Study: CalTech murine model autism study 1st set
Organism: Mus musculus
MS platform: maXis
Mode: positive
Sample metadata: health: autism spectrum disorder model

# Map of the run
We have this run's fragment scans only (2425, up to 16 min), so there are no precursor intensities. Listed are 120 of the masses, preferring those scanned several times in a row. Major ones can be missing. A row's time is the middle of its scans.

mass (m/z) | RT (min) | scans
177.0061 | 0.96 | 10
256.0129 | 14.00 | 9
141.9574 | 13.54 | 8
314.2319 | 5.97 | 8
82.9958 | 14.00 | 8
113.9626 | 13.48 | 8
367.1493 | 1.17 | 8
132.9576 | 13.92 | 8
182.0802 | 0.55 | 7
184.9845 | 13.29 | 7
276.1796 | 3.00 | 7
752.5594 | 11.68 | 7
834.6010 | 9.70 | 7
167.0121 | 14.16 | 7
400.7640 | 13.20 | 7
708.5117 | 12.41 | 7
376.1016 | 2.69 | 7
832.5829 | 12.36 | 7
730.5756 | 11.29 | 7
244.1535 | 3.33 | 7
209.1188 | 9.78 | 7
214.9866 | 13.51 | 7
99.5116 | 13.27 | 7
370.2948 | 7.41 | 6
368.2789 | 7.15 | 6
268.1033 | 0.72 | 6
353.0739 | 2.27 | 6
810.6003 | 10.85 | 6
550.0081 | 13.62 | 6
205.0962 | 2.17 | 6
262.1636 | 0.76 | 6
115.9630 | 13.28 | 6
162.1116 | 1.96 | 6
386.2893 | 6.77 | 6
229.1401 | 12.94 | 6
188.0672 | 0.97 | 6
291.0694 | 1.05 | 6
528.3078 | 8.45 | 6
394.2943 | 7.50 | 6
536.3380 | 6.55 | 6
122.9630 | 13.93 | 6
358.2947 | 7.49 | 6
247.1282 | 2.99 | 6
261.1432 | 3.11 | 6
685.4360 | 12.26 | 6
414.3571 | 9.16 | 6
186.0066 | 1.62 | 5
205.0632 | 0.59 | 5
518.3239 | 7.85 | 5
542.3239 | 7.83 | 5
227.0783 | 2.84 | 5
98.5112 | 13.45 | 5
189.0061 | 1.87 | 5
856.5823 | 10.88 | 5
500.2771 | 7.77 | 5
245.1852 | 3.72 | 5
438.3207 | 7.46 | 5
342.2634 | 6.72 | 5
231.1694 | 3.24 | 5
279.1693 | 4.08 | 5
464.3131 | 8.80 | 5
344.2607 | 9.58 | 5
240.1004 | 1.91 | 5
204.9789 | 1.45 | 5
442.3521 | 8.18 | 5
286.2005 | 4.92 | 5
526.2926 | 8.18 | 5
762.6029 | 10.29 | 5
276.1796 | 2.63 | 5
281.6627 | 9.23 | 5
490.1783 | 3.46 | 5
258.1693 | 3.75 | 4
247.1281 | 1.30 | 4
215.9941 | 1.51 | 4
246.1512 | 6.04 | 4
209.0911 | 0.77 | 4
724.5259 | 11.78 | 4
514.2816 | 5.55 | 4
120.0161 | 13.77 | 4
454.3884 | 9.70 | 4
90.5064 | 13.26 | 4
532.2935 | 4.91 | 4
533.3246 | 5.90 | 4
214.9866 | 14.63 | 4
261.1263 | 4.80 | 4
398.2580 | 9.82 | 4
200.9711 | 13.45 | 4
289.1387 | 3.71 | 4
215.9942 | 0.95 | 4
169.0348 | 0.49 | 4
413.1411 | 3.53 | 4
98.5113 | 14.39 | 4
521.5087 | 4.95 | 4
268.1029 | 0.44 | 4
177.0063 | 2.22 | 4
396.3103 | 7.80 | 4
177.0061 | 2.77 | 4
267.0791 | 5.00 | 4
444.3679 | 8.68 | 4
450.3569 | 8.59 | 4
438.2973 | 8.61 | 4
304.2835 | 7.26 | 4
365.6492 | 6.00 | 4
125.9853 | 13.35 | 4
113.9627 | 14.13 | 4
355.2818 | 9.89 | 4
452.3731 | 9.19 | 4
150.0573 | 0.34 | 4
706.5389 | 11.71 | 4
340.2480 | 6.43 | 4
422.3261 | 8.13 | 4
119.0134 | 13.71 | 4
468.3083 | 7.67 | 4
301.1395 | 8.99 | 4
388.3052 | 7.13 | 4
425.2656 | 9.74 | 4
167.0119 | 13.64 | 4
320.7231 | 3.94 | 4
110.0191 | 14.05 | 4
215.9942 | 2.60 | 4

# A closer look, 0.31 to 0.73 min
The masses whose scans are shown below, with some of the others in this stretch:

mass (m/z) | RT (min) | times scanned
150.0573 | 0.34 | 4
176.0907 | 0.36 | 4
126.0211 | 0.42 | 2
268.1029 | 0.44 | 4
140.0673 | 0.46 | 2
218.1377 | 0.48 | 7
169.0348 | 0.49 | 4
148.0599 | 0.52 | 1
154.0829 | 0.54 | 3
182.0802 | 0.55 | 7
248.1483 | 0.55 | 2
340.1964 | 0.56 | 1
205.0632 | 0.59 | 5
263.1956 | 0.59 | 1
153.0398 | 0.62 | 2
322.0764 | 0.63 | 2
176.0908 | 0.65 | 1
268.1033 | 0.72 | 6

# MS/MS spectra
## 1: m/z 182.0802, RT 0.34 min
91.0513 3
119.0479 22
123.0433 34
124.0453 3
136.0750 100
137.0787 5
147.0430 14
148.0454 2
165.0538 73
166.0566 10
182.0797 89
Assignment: [M+H]+ of Tyrosine (C9H11NO3); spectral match. c1cc(O)ccc1CC(N)C(=O)O. Belongs to Organic acids and derivatives / Carboxylic acids and derivatives.
Annotated peaks: m/z 119.0479 C8H7O+ (CH5NO2 lost); m/z 123.0433 C7H7O2+ (C2H5NO lost); m/z 136.0750 C8H10NO+ (CH2O2 lost); m/z 147.0430 C9H7O2+ (H2O + NH3 lost); m/z 165.0538 C9H9O3+ (NH3 lost); m/z 182.0797 C9H12NO3+ precursor

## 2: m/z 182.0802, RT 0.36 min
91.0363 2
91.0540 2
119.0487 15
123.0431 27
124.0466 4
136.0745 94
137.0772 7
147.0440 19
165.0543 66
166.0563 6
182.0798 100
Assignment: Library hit: Tyrosine; C9H11NO3; [M+H]+; NC(Cc1ccc(O)cc1)C(=O)O. (Organic acids and derivatives > Carboxylic acids and derivatives).
Annotated peaks: m/z 91.0540 C7H7+ (C2H5NO3 lost); m/z 119.0487 C8H7O+ (CH5NO2 lost); m/z 123.0431 C7H7O2+ (C2H5NO lost); m/z 136.0745 C8H10NO+ (CH2O2 lost); m/z 147.0440 C9H7O2+ (H2O + NH3 lost); m/z 165.0543 C9H9O3+ (NH3 lost); m/z 182.0798 C9H12NO3+ precursor

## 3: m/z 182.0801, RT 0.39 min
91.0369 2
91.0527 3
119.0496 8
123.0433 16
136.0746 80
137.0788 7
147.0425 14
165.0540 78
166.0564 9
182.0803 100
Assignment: [M+H]+ of Tyrosine (C9H11NO3); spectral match. NC(Cc1ccc(O)cc1)C(=O)O. Compound class: Organic acids and derivatives > Carboxylic acids and derivatives.
Annotated peaks: m/z 119.0496 C8H7O+ (CH5NO2 lost); m/z 123.0433 C7H7O2+ (C2H5NO lost); m/z 136.0746 C8H10NO+ (CH2O2 lost); m/z 147.0425 C9H7O2+ (H2O + NH3 lost); m/z 165.0540 C9H9O3+ (NH3 lost); m/z 182.0803 C9H12NO3+ precursor

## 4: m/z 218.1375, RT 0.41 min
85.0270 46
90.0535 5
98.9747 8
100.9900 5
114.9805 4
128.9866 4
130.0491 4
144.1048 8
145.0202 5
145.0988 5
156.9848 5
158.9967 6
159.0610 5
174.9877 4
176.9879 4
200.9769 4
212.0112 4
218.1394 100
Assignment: Composition C10H20NO4+; not identified further. (p = 0.97).
Annotated peaks: m/z 85.0270 C4H5O2+ (C6H15NO2 lost); m/z 90.0535 C3H8NO2+ (C7H12O2 lost); m/z 130.0491 C5H8NO3+ (C5H12O lost); m/z 218.1394 C10H20NO4+ precursor

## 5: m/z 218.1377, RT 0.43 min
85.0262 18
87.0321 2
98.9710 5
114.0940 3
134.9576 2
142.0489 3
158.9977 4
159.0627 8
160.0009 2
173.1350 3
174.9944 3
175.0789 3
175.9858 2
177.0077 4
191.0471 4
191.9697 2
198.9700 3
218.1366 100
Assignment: Best ion formula, uncertain: C10H20NO4+.

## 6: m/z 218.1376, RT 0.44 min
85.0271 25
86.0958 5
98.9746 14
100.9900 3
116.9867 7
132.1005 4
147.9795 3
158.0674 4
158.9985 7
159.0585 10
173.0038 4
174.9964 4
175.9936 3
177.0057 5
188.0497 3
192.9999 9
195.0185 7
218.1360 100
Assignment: Best ion formula, uncertain: C10H20NO4+.

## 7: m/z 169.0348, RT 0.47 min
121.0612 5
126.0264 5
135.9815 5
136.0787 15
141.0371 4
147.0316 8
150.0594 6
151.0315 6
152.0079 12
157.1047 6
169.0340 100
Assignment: Composition C5H5N4O3+; not identified further. This scan alone may not settle the call.

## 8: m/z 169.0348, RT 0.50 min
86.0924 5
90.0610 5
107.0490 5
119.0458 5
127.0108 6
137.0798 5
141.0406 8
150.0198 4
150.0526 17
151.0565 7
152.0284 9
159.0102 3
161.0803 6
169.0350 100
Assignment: Composition C5H5N4O3+; not identified further. This scan alone may not settle the call.

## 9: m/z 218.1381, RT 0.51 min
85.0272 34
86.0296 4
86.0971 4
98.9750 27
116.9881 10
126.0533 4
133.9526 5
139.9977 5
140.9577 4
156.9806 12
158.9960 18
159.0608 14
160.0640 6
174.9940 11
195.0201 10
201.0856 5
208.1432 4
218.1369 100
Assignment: Best ion formula, uncertain: C10H20NO4+.

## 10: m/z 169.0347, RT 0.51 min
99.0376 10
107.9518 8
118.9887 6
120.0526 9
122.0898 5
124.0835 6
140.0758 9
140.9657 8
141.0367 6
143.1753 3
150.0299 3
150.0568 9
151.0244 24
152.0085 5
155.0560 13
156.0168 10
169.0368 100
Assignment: Precursor loses NH3 to 152.0085, H2O to 151.0244. No formula scored well. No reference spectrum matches.

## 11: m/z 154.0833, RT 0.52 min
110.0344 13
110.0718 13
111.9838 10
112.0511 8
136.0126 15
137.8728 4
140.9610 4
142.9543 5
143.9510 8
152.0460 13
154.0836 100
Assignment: Composition C6H13NNaO2+; not identified further. Another ion of the same compound would help confirm this.

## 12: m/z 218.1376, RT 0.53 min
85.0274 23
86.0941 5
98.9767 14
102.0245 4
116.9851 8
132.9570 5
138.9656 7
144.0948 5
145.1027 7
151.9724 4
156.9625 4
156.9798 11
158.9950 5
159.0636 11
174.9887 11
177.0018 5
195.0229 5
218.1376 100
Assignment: Best ion formula, uncertain: C10H20NO4+.

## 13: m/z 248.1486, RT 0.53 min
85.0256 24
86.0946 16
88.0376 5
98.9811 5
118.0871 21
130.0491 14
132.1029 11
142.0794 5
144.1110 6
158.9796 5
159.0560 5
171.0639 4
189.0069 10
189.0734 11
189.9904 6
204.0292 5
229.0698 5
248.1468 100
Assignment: Best ion formula, uncertain: C11H22NO5+.

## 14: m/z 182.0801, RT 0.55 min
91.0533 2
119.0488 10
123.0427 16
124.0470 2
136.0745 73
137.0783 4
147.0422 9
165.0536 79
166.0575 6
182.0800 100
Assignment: Neutral formula C9H11NO3 ([M+H]+); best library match Tyrosine, SMILES c1(CC(N)C(=O)O)ccc(O)cc1. Compound class: Carboxylic acids and derivatives.
Annotated peaks: m/z 119.0488 C8H7O+ (CH5NO2 lost); m/z 123.0427 C7H7O2+ (C2H5NO lost); m/z 136.0745 C8H10NO+ (CH2O2 lost); m/z 147.0422 C9H7O2+ (H2O + NH3 lost); m/z 165.0536 C9H9O3+ (NH3 lost); m/z 182.0800 C9H12NO3+ precursor

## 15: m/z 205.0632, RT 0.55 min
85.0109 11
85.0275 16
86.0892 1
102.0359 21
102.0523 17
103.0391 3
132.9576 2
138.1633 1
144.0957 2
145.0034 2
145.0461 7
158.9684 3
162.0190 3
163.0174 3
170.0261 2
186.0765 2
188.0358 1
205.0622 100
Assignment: Ion C7H13N2O3S+, likely [M+H]+ of C7H12N2O3S; structure open. (p = 0.80). Class: Carboxylic acids and derivatives. This scan alone may not settle the call.
Annotated peaks: m/z 85.0109 C4H5S+ (C3H8N2O3 lost); m/z 85.0275 C4H5O2+ (C3H8N2OS lost); m/z 102.0359 C4H8NS+ (C3H5NO3 lost); m/z 163.0174 C4H7N2O3S+ (C3H6 lost); m/z 170.0261 C7H8NO2S+ (H2O + NH3 lost); m/z 188.0358 C7H10NO3S+ (NH3 lost); m/z 205.0622 C7H13N2O3S+ precursor
Possible structures for C7H12N2O3S [M+H]+ (probability): 2-[(2-methyl-1,3-thiazolidine-4-carbonyl)amino]acetic acid, CC1NC(C(=O)NCC(=O)O)CS1 0.27; none of these 0.73

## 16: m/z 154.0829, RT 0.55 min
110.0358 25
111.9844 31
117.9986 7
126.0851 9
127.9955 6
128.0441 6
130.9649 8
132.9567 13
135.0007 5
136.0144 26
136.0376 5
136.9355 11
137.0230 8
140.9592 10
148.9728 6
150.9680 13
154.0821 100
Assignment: Best ion formula, uncertain: C6H13NNaO2+. Another ion of the same compound would help confirm this.

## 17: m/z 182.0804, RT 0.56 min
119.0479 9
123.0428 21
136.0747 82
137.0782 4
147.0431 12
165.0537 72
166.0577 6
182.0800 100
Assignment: [M+H]+, C9H11NO3, c1cc(O)ccc1CC(N)C(=O)O, Tyrosine [level 2]. Class: Carboxylic acids and derivatives.
Annotated peaks: m/z 119.0479 C8H7O+ (CH5NO2 lost); m/z 123.0428 C7H7O2+ (C2H5NO lost); m/z 136.0747 C8H10NO+ (CH2O2 lost); m/z 147.0431 C9H7O2+ (H2O + NH3 lost); m/z 165.0537 C9H9O3+ (NH3 lost); m/z 182.0800 C9H12NO3+ precursor

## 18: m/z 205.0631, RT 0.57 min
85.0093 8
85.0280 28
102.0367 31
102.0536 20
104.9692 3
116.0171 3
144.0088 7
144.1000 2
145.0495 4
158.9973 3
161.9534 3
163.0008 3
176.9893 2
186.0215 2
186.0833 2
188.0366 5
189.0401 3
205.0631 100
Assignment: Ion C7H13N2O3S+, likely [M+H]+ of C7H12N2O3S; structure open. (p = 0.81). Class: Carboxylic acids and derivatives.
Annotated peaks: m/z 85.0093 C4H5S+ (C3H8N2O3 lost); m/z 85.0280 C4H5O2+ (C3H8N2OS lost); m/z 102.0367 C4H8NS+ (C3H5NO3 lost); m/z 102.0536 C4H8NO2+ (C3H5NOS lost); m/z 116.0171 C4H6NOS+ (C3H7NO2 lost); m/z 188.0366 C7H10NO3S+ (NH3 lost); m/z 205.0631 C7H13N2O3S+ precursor
Possible structures for C7H12N2O3S [M+H]+ (probability): 2-[(2-methyl-1,3-thiazolidine-4-carbonyl)amino]acetic acid, CC1NC(C(=O)NCC(=O)O)CS1 0.32; none of these 0.68

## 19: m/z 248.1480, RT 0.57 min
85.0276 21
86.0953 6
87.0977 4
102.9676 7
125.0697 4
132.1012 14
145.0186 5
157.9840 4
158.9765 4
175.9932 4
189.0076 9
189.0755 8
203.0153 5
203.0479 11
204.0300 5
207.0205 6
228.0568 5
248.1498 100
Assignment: [M+H]+ of CAR 4:0;O, C11H21NO5 (rule-based lipid annotation).
Annotated peaks: m/z 85.0276 C4H5O2+ (C7H17NO3 lost); m/z 86.0953 C5H12N+ (C6H10O5 lost); m/z 132.1012 C6H14NO2+ (C5H8O3 lost); m/z 189.0755 C8H13O5+ (C3H9N lost); m/z 248.1498 C11H22NO5+ precursor

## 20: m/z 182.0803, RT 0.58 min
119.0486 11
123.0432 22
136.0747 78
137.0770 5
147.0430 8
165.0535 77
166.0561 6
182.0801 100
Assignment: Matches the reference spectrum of Tyrosine. Formula C9H11NO3, ion [M+H]+, structure NC(Cc1ccc(O)cc1)C(=O)O. Belongs to Organic acids and derivatives > Carboxylic acids and derivatives.
Annotated peaks: m/z 119.0486 C8H7O+ (CH5NO2 lost); m/z 123.0432 C7H7O2+ (C2H5NO lost); m/z 136.0747 C8H10NO+ (CH2O2 lost); m/z 147.0430 C9H7O2+ (H2O + NH3 lost); m/z 165.0535 C9H9O3+ (NH3 lost); m/z 182.0801 C9H12NO3+ precursor

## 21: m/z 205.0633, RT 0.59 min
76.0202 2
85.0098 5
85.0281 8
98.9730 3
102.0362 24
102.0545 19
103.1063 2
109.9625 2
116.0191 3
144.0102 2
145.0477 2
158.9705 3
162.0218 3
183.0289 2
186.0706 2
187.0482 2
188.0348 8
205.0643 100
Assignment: Ion C7H13N2O3S+, likely [M+H]+ of C7H12N2O3S; structure open. (p = 0.82). Class: Carboxylic acids and derivatives.
Annotated peaks: m/z 76.0202 C2H6NS+ (C5H7NO3 lost); m/z 85.0098 C4H5S+ (C3H8N2O3 lost); m/z 85.0281 C4H5O2+ (C3H8N2OS lost); m/z 102.0362 C4H8NS+ (C3H5NO3 lost); m/z 102.0545 C4H8NO2+ (C3H5NOS lost); m/z 144.0102 C5H6NO2S+ (C2H7NO lost); m/z 162.0218 C5H8NO3S+ (C2H5N lost); m/z 188.0348 C7H10NO3S+ (NH3 lost); m/z 205.0643 C7H13N2O3S+ precursor
Possible structures for C7H12N2O3S [M+H]+ (probability): 2-[(2-methyl-1,3-thiazolidine-4-carbonyl)amino]acetic acid, CC1NC(C(=O)NCC(=O)O)CS1 0.32; none of these 0.68

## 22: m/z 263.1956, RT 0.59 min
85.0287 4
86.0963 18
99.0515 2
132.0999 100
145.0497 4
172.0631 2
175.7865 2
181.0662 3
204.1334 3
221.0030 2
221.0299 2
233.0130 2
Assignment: Composition C12H27N2O4+; not identified further. (p = 1.00). Class: Carboxylic acids and derivatives.
Annotated peaks: m/z 86.0963 C5H12N+ (C7H15NO4 lost); m/z 132.0999 C6H14NO2+ (C6H13NO2 lost)

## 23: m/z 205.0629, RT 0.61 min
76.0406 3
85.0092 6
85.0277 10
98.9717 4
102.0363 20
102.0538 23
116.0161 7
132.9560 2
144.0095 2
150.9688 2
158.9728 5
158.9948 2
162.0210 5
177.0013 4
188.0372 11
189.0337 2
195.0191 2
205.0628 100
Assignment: Ion C7H13N2O3S+, likely [M+H]+ of C7H12N2O3S; structure open. (p = 0.82). Class: Carboxylic acids and derivatives.
Annotated peaks: m/z 85.0092 C4H5S+ (C3H8N2O3 lost); m/z 85.0277 C4H5O2+ (C3H8N2OS lost); m/z 102.0363 C4H8NS+ (C3H5NO3 lost); m/z 102.0538 C4H8NO2+ (C3H5NOS lost); m/z 116.0161 C4H6NOS+ (C3H7NO2 lost); m/z 144.0095 C5H6NO2S+ (C2H7NO lost); m/z 162.0210 C5H8NO3S+ (C2H5N lost); m/z 188.0372 C7H10NO3S+ (NH3 lost); m/z 205.0628 C7H13N2O3S+ precursor
Possible structures for C7H12N2O3S [M+H]+ (probability): 2-[(2-methyl-1,3-thiazolidine-4-carbonyl)amino]acetic acid, CC1NC(C(=O)NCC(=O)O)CS1 0.32; none of these 0.68

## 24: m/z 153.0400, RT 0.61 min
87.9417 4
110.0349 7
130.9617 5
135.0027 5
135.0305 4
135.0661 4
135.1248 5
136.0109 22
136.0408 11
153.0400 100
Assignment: Tentatively Oxypurinol, O=c1nc2[nH][nH]cc-2c(=O)[nH]1 (C5H4N4O2, [M+H]+).

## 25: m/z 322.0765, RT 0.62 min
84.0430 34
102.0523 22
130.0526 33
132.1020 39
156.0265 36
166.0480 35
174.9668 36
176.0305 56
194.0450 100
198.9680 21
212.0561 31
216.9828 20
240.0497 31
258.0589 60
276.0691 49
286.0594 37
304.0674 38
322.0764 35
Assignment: Ion C11H16NO10+, likely [M+H]+ of C11H15NO10; structure open. (p = 0.91). Class: Carboxylic acids and derivatives.
Annotated peaks: m/z 84.0430 C4H6NO+; m/z 166.0480 C8H8NO3+ (C3H8O7 lost); m/z 194.0450 C9H8NO4+; m/z 212.0561 C9H10NO5+ (C2H6O5 lost); m/z 240.0497 C10H10NO6+; m/z 258.0589 C10H12NO7+ (CH2O2 + H2O lost); m/z 276.0691 C10H14NO8+ (CH2O2 lost); m/z 304.0674 C11H14NO9+ (H2O lost); m/z 322.0764 C11H16NO10+ precursor
Possible structures for C11H15NO10 [M+H]+ (probability): O=C(O)CCC(NC(=O)CC(O)(CC(=O)O)C(=O)O)C(=O)O 0.18; O=C(O)CCC(NC(=O)C(O)(CC(=O)O)CC(=O)O)C(=O)O 0.06; none of these 0.76

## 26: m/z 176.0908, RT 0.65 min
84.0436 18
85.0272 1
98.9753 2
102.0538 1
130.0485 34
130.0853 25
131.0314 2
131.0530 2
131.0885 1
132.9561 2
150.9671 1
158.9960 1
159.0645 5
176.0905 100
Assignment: Likely Poly(gamma-ethyl L-glutamate), CCOC(=O)CCC(N)C(=O)O (C7H13NO4, [M+H]+). (p = 0.75). Class: Carboxylic acids and derivatives.
Annotated peaks: m/z 84.0436 C4H6NO+ (C3H8O3 lost); m/z 130.0485 C5H8NO3+ (C2H6O lost); m/z 130.0853 C6H12NO2+ (CH2O2 lost); m/z 159.0645 C7H11O4+ (NH3 lost); m/z 176.0905 C7H14NO4+ precursor
Possible structures for C7H13NO4 [M+H]+ (probability): Poly(gamma-ethyl L-glutamate), CCOC(=O)CCC(N)C(=O)O 0.75; none of these 0.25

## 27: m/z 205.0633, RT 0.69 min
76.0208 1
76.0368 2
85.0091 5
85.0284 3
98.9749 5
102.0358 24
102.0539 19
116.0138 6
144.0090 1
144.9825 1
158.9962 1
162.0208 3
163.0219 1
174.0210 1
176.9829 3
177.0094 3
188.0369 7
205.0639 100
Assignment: Ion C7H13N2O3S+, likely [M+H]+ of C7H12N2O3S; structure open. (p = 0.84). Class: Carboxylic acids and derivatives.
Annotated peaks: m/z 76.0208 C2H6NS+ (C5H7NO3 lost); m/z 85.0091 C4H5S+ (C3H8N2O3 lost); m/z 85.0284 C4H5O2+ (C3H8N2OS lost); m/z 102.0358 C4H8NS+ (C3H5NO3 lost); m/z 102.0539 C4H8NO2+ (C3H5NOS lost); m/z 144.0090 C5H6NO2S+ (C2H7NO lost); m/z 162.0208 C5H8NO3S+ (C2H5N lost); m/z 174.0210 C6H8NO3S+ (CH5N lost); m/z 188.0369 C7H10NO3S+ (NH3 lost); m/z 205.0639 C7H13N2O3S+ precursor
Possible structures for C7H12N2O3S [M+H]+ (probability): 2-[(2-methyl-1,3-thiazolidine-4-carbonyl)amino]acetic acid, CC1NC(C(=O)NCC(=O)O)CS1 0.32; none of these 0.68

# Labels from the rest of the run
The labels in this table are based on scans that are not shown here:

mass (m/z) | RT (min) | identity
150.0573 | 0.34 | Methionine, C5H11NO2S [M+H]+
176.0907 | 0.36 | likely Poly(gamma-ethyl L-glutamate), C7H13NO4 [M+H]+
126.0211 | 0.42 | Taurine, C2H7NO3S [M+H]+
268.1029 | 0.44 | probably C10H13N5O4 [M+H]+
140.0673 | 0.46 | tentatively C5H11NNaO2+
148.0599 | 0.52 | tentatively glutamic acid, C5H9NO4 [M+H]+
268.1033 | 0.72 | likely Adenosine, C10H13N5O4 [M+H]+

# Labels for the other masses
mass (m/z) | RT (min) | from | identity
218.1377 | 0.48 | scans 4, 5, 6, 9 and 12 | C10H20NO4+
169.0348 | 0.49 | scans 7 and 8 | probably C5H5N4O3+
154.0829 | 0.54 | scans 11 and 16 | probably C6H13NNaO2+
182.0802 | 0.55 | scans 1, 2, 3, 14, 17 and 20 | putatively Tyrosine, C9H11NO3 [M+H]+
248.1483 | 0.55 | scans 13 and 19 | CAR 4:0;O, C11H21NO5 [M+H]+
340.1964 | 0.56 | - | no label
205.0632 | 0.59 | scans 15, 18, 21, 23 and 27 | probably C7H12N2O3S [M+H]+
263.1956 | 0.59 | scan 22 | C12H27N2O4+
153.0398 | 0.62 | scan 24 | tentatively Oxypurinol, C5H4N4O2 [M+H]+
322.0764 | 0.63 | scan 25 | probably C11H15NO10 [M+H]+
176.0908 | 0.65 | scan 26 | likely Poly(gamma-ethyl L-glutamate), C7H13NO4 [M+H]+